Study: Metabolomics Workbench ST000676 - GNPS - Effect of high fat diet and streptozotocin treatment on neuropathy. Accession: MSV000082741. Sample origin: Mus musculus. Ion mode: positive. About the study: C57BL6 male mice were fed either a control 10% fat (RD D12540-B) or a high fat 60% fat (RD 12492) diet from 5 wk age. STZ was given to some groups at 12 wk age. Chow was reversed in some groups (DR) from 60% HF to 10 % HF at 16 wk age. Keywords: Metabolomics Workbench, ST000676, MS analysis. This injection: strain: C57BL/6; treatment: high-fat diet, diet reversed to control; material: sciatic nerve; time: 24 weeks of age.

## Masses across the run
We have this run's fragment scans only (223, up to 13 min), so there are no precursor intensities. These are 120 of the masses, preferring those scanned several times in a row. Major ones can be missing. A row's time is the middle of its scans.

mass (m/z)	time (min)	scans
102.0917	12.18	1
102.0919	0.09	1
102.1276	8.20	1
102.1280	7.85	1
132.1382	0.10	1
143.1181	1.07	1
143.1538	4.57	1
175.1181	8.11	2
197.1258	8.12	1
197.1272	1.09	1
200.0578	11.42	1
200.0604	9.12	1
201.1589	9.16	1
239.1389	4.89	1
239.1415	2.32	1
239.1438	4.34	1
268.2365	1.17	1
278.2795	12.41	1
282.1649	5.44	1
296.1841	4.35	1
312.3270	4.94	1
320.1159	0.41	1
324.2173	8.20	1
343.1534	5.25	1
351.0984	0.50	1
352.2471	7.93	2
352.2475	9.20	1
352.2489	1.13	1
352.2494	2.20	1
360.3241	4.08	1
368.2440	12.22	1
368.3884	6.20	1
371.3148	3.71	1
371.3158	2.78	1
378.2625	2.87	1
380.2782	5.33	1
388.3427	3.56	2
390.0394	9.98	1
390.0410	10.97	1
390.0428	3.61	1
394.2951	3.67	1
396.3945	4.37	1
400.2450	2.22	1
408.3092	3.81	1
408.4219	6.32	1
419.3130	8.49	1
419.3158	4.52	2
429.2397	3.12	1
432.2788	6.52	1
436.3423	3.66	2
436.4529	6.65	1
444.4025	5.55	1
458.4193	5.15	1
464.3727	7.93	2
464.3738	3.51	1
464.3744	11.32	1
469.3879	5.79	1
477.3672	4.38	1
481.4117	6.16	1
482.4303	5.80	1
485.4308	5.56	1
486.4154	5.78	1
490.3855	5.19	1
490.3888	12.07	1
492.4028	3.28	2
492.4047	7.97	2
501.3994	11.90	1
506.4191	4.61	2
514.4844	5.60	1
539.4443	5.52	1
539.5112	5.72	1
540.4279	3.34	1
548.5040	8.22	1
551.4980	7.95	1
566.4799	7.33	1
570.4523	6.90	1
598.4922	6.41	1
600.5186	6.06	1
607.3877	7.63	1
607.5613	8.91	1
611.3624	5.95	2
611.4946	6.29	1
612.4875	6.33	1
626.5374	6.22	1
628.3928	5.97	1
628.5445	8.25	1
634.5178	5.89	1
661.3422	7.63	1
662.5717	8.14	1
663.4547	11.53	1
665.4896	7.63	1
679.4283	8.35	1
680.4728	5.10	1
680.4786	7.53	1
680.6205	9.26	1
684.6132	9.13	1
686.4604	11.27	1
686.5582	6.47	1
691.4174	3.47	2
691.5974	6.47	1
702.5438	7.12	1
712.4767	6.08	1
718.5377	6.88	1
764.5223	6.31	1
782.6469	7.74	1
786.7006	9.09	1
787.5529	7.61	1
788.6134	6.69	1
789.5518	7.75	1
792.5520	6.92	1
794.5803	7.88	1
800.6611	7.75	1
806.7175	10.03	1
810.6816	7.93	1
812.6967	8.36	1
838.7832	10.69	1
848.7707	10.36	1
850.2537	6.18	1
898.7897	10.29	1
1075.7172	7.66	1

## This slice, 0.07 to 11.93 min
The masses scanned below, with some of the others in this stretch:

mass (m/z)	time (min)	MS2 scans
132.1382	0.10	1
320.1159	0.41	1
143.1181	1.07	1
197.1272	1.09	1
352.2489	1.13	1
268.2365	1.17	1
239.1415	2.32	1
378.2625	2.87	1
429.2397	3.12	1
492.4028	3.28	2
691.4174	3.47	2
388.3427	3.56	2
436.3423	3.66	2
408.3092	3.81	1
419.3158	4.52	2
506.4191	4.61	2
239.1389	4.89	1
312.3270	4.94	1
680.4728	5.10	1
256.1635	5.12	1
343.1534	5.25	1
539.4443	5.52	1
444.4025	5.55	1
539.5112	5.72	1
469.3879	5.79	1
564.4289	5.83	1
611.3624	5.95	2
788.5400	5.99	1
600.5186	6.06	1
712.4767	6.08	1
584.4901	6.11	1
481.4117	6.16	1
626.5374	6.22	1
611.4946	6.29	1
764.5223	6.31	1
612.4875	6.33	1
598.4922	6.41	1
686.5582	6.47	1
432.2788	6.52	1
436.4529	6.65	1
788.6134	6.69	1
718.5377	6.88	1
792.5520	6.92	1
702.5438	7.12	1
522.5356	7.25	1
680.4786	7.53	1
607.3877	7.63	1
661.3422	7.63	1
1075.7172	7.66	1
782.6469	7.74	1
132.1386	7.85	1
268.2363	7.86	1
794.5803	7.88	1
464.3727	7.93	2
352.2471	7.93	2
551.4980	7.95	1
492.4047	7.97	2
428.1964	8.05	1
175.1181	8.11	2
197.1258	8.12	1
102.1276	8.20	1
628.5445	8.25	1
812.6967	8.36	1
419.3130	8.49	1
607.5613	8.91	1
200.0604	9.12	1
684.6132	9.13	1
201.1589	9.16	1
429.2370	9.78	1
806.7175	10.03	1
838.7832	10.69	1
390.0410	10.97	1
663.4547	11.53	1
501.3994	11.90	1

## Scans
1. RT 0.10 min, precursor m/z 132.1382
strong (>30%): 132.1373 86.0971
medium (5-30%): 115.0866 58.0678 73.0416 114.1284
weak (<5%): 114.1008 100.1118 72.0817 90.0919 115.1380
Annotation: Likely formula C7H17NO ([M+H]+, ion C7H18NO+).

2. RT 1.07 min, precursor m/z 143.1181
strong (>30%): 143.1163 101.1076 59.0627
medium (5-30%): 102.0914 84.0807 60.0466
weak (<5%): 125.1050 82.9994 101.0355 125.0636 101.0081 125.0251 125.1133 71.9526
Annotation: Ion formula C7H15N2O+; adduct and structure open.

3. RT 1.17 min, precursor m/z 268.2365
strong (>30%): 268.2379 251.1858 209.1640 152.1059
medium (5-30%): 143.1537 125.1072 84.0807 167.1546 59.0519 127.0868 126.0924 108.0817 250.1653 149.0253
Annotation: Losses from the precursor: C3H9N to 209.1640. Fragments with one fitting formula: 143.1537 C8H19N2+, 108.0817 C7H10N+, 84.0807 C5H10N+.

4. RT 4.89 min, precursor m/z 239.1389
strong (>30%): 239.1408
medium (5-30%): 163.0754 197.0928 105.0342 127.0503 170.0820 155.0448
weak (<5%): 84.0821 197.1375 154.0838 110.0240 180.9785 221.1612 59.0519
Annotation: Losses from the precursor: C3H6 to 197.0928. Fragments with one fitting formula: 110.0240 C5H4NO2+, 84.0821 C5H10N+. Tentative formulas, best first: C12H19N2O3+ 0.33.

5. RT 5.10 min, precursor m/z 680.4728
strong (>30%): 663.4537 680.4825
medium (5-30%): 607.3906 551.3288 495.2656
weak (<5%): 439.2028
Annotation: [M+NH4]+ of C42H63O4P; probably Tris(2,4-di-tert-butylphenyl)phosphate, CC(C)(C)c1ccc(OP(=O)(Oc2ccc(C(C)(C)C)cc2C(C)(C)C)Oc2ccc(C(C)(C)C)cc2C(C)(C)C)c(C(C)(C)C)c1 or a near isomer.
Candidates for C42H63O4P [M+NH4]+, with the chance of each: Tris(2,4-di-tert-butylphenyl)phosphate, CC(C)(C)c1ccc(OP(=O)(Oc2ccc(C(C)(C)C)cc2C(C)(C)C)Oc2ccc(C(C)(C)C)cc2C(C)(C)C)c(C(C)(C)C)c1 (0.36); tris(3,5-ditert-butylphenyl) phosphate, CC(C)(C)c1cc(OP(=O)(Oc2cc(C(C)(C)C)cc(C(C)(C)C)c2)Oc2cc(C(C)(C)C)cc(C(C)(C)C)c2)cc(C(C)(C)C)c1 (0.04); not listed (0.60)

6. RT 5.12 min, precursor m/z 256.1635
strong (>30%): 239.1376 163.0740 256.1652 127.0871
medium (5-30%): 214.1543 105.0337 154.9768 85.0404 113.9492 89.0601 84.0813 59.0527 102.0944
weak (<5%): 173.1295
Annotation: Losses from the precursor: NH3 to 239.1376, C2H2O to 214.1543. Ion formula probably C12H22N3O3+.

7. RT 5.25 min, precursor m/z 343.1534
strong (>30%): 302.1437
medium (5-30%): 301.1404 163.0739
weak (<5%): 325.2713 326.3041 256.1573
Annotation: Losses from the precursor: C2H2O to 301.1404. Ion formula probably C20H23O5+. Some main peaks are unassigned, so the spectrum may be mixed.

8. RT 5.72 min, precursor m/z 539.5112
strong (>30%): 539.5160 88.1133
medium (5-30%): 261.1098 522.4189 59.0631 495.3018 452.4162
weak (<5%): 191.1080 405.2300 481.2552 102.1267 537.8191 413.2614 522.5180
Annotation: Fragments with one fitting formula: 102.1267 C6H16N+, 88.1133 C5H14N+.

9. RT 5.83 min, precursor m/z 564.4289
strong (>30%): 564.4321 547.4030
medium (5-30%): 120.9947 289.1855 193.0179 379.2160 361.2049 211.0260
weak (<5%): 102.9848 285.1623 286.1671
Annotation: Ion formula C30H62NO6S+; adduct and structure open.

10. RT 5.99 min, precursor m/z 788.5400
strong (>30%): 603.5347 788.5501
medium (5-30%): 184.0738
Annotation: Ion formula C42H79NO10P+; adduct and structure open.

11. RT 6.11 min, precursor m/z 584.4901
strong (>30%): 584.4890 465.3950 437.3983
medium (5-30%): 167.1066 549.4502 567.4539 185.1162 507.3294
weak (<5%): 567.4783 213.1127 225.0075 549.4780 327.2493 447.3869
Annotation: Losses from the precursor: H2O + NH3 to 549.4502. Tentative formulas, best first: C34H66NO6+ 0.55.

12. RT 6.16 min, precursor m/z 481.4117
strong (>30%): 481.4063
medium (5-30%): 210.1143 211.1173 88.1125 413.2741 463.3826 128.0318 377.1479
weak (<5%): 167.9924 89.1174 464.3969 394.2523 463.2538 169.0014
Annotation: Fragments with one fitting formula: 88.1125 C5H14N+.

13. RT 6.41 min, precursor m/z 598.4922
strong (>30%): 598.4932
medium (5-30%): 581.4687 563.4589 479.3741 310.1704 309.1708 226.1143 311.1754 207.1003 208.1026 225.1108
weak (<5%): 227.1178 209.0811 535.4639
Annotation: Losses from the precursor: NH3 to 581.4687, H2O + NH3 to 563.4589.

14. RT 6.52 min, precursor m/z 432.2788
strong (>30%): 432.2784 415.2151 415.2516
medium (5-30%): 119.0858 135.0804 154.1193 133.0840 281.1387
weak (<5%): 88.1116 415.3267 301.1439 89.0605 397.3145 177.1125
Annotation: Losses from the precursor: NH3 to 415.2516. Ion formula probably C18H42NO10+. The call may need more than this one scan.
Candidates for C18H38O10 [M+NH4]+, with the chance of each: Nonaethylene glycol, OCCOCCOCCOCCOCCOCCOCCOCCOCCO (0.54); not listed (0.46)

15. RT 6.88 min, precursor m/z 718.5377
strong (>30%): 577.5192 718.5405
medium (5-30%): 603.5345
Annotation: phosphatidylethanolamine; PE 34:1; C39H76NO8P; [M+H]+.

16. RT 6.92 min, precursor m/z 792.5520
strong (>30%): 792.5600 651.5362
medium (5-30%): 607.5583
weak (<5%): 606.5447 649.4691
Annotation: [M+H]+ of PE 40:6, C45H78NO8P (rule-based lipid annotation). Only the total of carbons and double bonds is known.

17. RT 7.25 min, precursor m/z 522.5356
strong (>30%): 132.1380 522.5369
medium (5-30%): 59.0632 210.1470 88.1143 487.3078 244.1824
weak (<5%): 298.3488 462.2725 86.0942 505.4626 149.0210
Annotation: Fragments with one fitting formula: 132.1380 C7H18NO+. Tentative formulas, best first: C33H68N3O+ 0.09.

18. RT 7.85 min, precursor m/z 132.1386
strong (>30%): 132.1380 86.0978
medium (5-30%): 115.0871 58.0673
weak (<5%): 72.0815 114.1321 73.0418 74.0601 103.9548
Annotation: Likely formula C7H17NO ([M+H]+, ion C7H18NO+).

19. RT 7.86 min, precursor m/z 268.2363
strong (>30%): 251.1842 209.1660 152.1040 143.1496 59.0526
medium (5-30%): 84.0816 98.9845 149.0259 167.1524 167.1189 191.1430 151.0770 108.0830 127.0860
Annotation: Fragments with one fitting formula: 84.0816 C5H10N+.

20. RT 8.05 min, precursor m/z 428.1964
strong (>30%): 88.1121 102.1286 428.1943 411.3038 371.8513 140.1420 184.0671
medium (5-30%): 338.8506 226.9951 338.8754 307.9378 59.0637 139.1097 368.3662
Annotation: Fragments with one fitting formula: 140.1420 C9H18N+, 102.1286 C6H16N+, 88.1121 C5H14N+.

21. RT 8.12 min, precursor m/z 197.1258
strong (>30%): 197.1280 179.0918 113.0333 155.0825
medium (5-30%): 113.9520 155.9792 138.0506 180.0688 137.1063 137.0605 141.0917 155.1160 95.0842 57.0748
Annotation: Losses from the precursor: C2H2O to 155.1160, C3H9N to 138.0506.

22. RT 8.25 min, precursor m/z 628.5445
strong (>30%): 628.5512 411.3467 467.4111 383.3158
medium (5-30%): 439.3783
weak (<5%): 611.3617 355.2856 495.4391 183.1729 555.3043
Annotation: Ion formula probably C37H74NO6+.

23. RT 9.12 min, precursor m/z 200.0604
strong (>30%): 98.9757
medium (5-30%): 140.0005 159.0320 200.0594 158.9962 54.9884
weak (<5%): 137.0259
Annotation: Likely calcium adduct ion: CaC7H14NO3+.

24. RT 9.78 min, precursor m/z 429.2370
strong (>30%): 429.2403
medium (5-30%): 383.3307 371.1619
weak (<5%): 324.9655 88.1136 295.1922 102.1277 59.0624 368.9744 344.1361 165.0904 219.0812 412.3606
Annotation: Fragments with one fitting formula: 102.1277 C6H16N+, 88.1136 C5H14N+.

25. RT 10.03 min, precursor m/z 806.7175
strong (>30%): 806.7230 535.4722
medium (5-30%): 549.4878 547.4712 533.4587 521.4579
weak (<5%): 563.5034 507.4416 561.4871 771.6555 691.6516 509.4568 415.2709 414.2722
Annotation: Likely formula C50H92O6 ([M+NH4]+, ion C50H96NO6+). Likely class: Glycerolipids.

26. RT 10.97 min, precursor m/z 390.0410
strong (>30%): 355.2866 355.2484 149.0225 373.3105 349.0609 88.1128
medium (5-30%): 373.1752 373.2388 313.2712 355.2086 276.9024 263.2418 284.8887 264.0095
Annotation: Fragments with one fitting formula: 88.1128 C5H14N+.

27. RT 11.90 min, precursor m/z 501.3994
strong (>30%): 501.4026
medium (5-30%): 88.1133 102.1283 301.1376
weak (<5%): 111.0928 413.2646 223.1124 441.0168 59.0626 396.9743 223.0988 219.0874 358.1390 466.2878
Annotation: Ion formula probably C29H54N2NaO3+. Another ion of the same compound would help confirm this.

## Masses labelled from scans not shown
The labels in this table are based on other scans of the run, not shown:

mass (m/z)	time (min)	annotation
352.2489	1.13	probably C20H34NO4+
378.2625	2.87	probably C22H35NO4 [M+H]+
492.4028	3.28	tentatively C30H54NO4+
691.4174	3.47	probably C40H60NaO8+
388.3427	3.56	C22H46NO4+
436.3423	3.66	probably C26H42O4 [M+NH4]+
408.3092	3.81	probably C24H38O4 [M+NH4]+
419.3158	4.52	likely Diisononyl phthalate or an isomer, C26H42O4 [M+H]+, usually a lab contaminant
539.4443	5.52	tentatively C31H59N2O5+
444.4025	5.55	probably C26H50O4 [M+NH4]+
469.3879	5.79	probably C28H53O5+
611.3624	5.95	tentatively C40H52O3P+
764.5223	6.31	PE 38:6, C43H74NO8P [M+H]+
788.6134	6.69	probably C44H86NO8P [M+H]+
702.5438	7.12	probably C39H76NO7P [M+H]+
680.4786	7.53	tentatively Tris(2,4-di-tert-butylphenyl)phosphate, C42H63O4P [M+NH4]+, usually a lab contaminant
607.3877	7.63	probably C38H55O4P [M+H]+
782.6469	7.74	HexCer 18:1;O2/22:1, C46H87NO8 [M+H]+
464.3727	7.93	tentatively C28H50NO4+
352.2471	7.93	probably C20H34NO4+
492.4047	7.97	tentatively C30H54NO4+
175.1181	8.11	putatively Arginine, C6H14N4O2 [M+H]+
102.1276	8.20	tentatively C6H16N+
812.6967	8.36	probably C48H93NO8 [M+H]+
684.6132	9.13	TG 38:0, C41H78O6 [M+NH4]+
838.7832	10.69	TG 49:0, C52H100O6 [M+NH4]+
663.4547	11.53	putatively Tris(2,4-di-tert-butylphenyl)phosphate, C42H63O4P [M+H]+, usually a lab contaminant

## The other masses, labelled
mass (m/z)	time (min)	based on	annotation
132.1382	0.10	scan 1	probably C7H17NO [M+H]+
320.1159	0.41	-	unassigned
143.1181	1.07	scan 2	C7H15N2O+
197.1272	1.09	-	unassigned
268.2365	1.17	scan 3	unassigned
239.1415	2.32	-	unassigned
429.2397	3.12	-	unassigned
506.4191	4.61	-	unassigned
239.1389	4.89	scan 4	unassigned
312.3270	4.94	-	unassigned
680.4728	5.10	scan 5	likely Tris(2,4-di-tert-butylphenyl)phosphate or an isomer, C42H63O4P [M+NH4]+, usually a lab contaminant
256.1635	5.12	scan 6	tentatively C12H22N3O3+
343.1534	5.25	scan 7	tentatively C20H23O5+ (the spectrum may be mixed)
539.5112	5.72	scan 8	unassigned
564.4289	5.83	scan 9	C30H62NO6S+
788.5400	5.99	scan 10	C42H79NO10P+
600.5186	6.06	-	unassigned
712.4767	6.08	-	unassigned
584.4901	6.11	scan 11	unassigned
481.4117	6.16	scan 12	unassigned
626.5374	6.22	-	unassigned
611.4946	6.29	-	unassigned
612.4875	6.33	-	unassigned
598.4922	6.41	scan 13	unassigned
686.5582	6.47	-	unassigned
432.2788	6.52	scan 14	tentatively C18H42NO10+
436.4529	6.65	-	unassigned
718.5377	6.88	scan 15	PE 34:1, C39H76NO8P [M+H]+
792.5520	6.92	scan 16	PE 40:6, C45H78NO8P [M+H]+
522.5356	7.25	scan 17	unassigned
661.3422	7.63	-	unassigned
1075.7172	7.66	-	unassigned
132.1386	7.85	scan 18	probably C7H17NO [M+H]+
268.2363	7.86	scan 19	unassigned
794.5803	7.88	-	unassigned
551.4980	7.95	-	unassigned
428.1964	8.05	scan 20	unassigned
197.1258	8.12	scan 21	unassigned
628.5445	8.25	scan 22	tentatively C37H74NO6+
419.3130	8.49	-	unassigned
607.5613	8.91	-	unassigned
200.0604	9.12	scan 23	probably a calcium adduct ion
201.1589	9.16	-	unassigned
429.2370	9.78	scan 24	unassigned
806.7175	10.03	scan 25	probably C50H92O6 [M+NH4]+
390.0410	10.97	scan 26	unassigned
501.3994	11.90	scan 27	tentatively C29H54N2NaO3+